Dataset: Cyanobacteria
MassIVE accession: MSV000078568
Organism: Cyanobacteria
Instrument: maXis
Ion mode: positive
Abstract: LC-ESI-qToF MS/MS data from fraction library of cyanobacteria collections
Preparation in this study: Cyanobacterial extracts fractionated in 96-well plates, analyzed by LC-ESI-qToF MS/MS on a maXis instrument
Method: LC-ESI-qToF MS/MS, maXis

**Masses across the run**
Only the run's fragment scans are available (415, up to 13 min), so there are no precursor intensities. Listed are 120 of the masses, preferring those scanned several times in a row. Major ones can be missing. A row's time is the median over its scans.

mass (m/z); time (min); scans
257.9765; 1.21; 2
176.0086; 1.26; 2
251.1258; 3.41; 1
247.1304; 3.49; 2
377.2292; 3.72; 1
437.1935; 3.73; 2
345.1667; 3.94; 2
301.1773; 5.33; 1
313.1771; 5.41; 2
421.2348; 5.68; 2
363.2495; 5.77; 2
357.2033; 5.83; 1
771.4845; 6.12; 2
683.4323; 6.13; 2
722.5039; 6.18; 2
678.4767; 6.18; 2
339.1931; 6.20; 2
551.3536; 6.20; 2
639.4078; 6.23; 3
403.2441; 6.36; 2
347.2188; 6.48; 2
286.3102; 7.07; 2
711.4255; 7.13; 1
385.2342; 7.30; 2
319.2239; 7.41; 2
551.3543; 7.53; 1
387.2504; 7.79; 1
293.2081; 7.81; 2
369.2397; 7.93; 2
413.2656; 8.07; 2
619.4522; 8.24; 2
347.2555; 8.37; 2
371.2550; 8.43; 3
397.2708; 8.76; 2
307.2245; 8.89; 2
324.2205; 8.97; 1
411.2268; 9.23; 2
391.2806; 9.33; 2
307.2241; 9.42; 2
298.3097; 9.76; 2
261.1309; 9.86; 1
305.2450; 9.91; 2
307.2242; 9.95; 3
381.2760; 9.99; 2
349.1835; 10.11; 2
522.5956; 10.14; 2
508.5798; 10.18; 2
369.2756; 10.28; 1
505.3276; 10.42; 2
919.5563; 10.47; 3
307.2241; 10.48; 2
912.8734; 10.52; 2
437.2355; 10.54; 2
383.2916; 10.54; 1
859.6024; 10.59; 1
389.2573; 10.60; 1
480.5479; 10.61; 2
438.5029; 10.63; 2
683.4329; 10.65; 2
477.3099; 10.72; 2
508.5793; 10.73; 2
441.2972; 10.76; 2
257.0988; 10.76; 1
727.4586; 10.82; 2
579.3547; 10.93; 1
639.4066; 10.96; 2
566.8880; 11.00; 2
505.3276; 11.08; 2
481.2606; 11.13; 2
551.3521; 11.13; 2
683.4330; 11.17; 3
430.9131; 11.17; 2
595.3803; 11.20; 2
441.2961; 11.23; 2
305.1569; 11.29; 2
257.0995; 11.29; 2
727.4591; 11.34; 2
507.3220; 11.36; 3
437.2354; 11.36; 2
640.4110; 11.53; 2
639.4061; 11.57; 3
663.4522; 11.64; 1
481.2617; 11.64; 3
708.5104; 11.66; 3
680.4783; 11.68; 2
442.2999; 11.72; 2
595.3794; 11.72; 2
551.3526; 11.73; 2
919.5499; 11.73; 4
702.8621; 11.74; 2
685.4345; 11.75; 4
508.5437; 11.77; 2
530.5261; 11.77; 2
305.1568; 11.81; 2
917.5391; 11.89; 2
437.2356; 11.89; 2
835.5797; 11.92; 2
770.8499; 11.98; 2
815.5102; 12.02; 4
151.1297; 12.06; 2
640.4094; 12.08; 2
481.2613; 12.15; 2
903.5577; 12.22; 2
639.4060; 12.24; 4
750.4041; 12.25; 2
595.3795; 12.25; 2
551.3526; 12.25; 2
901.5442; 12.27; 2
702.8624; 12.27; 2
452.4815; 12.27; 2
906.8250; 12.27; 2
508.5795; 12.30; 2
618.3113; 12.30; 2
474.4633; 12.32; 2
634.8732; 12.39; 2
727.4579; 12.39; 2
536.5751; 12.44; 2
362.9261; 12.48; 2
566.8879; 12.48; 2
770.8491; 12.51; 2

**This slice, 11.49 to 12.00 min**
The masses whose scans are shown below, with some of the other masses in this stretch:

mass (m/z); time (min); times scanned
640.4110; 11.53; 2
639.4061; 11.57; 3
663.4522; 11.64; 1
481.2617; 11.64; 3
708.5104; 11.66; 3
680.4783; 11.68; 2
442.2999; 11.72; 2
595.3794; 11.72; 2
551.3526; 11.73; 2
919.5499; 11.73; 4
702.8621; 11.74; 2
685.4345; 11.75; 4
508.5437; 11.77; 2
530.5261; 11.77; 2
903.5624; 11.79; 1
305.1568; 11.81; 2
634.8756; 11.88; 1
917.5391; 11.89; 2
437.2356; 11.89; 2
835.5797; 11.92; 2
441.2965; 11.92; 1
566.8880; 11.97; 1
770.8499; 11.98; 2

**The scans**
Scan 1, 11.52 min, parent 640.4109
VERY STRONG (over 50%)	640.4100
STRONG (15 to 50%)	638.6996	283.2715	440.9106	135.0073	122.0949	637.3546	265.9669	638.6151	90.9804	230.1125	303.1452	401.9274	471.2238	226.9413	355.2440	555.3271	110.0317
Ion formula probably C33H60NaO10+. What was isolated is the M+1 isotope of that ion.

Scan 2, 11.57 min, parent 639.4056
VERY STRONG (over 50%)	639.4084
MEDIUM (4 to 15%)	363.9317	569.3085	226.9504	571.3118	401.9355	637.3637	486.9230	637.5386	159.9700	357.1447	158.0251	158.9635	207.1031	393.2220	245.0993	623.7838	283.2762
Ion formula probably C33H60NaO10+. This scan alone may not settle the call.

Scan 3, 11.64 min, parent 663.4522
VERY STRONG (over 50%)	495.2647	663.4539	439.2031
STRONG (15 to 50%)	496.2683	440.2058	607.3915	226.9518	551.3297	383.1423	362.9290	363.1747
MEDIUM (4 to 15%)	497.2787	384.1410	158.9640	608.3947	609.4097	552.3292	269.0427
The ion is C42H64O4P+.
Peaks:
663.4539: precursor
609.4097: C38H58O4P+ (C4H6 lost)
607.3915: C38H56O4P+ (C4H8 lost)
551.3297: C34H48O4P+
497.2787: C30H42O4P+
495.2647: C30H40O4P+
439.2031: C26H32O4P+
383.1423: C22H24O4P+
Ranked candidates for C42H63O4P [M+H]+:
Tris(2,4-di-tert-butylphenyl)phosphate, CC(C)(C)c1ccc(OP(=O)(Oc2ccc(C(C)(C)C)cc2C(C)(C)C)Oc2ccc(C(C)(C)C)cc2C(C)(C)C)c(C(C)(C)C)c1: 0.32
CC(C)(C)c1cc(OP(=O)(Oc2ccc(C(C)(C)C)cc2C(C)(C)C)Oc2ccc(C(C)(C)C)cc2C(C)(C)C)cc(C(C)(C)C)c1: 0.05
tris(2,6-ditert-butylphenyl) phosphate, CC(C)(C)c1cccc(C(C)(C)C)c1OP(=O)(Oc1c(C(C)(C)C)cccc1C(C)(C)C)Oc1c(C(C)(C)C)cccc1C(C)(C)C: 0.04
tris(2,5-ditert-butylphenyl) phosphate, CC(C)(C)c1ccc(C(C)(C)C)c(OP(=O)(Oc2cc(C(C)(C)C)ccc2C(C)(C)C)Oc2cc(C(C)(C)C)ccc2C(C)(C)C)c1: 0.04
none of these: 0.55

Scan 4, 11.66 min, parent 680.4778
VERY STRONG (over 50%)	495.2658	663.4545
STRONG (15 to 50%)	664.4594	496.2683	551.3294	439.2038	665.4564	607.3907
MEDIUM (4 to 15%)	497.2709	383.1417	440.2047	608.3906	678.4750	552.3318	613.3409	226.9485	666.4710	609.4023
Likely Tris(2,4-di-tert-butylphenyl)phosphate, CC(C)(C)c1ccc(OP(=O)(Oc2ccc(C(C)(C)C)cc2C(C)(C)C)Oc2ccc(C(C)(C)C)cc2C(C)(C)C)c(C(C)(C)C)c1 (C42H63O4P, [M+NH4]+).
Peaks:
666.4710: C41H65NO4P+ (CH2 lost)
663.4545: C42H64O4P+ (NH3 lost)
609.4023: C38H58O4P+ (C4H9N lost)
608.3906: C37H55NO4P+ (C5H12 lost)
607.3907: C38H56O4P+ (C4H11N lost)
551.3294: C34H48O4P+
495.2658: C30H40O4P+
439.2038: C26H32O4P+
383.1417: C22H24O4P+
Ranked candidates for C42H63O4P [M+NH4]+:
Tris(2,4-di-tert-butylphenyl)phosphate, CC(C)(C)c1ccc(OP(=O)(Oc2ccc(C(C)(C)C)cc2C(C)(C)C)Oc2ccc(C(C)(C)C)cc2C(C)(C)C)c(C(C)(C)C)c1: 0.82
none of these: 0.18

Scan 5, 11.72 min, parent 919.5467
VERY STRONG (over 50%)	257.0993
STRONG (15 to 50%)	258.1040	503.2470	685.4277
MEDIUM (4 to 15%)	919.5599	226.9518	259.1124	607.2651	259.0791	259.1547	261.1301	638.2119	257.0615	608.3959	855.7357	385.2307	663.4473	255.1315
Ion formula probably C47H85O13P2+. This scan alone may not settle the call.
Peaks:
607.2651: C24H49O13P2+
259.1547: C13H23O5+
259.1124: C19H15O+
257.0993: C12H17O6+
226.9518: C4H5O7P2+

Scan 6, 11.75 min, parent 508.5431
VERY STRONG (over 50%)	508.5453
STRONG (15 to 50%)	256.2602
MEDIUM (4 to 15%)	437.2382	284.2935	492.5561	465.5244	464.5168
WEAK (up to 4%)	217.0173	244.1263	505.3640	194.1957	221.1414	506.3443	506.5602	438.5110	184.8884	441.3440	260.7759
Ion formula probably C34H70NO+. This scan alone may not settle the call.

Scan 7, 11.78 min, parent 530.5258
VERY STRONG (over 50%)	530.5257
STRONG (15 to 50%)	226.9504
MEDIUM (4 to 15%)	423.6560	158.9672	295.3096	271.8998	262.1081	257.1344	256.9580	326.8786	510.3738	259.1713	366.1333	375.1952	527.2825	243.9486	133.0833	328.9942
Ion formula probably C34H69NNaO+. Another ion of the same compound would help confirm this.

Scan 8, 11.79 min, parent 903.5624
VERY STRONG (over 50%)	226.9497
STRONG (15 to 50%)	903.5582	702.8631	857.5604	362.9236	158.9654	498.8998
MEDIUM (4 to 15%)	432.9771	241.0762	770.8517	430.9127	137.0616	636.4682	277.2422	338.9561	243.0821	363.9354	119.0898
Ion formula probably C55H75N4O7+. This scan alone may not settle the call. Much of the strong signal is not assigned to this ion.

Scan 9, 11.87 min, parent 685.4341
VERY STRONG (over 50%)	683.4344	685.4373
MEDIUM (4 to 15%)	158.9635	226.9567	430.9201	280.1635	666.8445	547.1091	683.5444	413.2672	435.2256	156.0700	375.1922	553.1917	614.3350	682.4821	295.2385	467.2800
This mass peaks at the same time as that of scan 4, and the two masses fit one molecule, C42H63O4P, as [M+NH4]+ there and [M+Na]+ here. That would make the ion C42H63NaO4P+.

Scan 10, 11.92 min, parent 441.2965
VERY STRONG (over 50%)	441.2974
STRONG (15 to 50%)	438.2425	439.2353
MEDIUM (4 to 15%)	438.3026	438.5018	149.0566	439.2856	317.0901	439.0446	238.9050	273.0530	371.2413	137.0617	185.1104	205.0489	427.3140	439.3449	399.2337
Ion formula probably C26H42NaO4+. This scan alone may not settle the call.

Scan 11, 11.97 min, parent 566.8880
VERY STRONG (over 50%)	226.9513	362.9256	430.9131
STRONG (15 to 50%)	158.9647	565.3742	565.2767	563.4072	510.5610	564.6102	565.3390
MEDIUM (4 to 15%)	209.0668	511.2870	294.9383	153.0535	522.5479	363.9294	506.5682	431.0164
Reads as salt cluster ion. This scan alone may not settle the call.

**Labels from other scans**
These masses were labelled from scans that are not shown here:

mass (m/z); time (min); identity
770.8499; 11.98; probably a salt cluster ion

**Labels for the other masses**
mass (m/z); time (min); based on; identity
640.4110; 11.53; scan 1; perhaps an isotope peak of C33H60NaO10+
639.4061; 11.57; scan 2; tentatively C33H60NaO10+, in a PEG-type series, so probably a contaminant
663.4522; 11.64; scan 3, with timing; probably [M+H]+ of the molecule that gives 680.4783 (likely Tris(2,4-di-tert-butylphenyl)phosphate), usually a lab contaminant
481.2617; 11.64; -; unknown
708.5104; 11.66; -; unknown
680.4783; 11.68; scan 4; likely Tris(2,4-di-tert-butylphenyl)phosphate, C42H63O4P [M+NH4]+, usually a lab contaminant
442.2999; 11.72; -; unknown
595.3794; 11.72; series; likely a PEG-type polymer or detergent, in a series 44.026 Da apart in neutral mass
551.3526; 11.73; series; likely a PEG-type polymer or detergent, in a series 44.026 Da apart in neutral mass
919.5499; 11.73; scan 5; tentatively C47H85O13P2+
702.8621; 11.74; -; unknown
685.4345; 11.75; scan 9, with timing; probably [M+Na]+ of the molecule that gives 680.4783 (likely Tris(2,4-di-tert-butylphenyl)phosphate), usually a lab contaminant
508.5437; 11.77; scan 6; tentatively C34H70NO+
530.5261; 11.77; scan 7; tentatively C34H69NNaO+
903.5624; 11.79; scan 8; tentatively C55H75N4O7+ (the spectrum may be mixed)
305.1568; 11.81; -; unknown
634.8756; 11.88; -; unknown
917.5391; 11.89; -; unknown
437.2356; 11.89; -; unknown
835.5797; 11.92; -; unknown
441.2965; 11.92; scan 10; tentatively C26H42NaO4+
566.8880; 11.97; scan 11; probably a salt cluster ion

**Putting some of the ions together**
- At 11.68 min, 3 masses probably come from one molecule, likely Tris(2,4-di-tert-butylphenyl)phosphate (C42H63O4P), usually a lab contaminant: 680.4783 [M+NH4]+, 663.4522 [M+H]+ and 685.4345 [M+Na]+.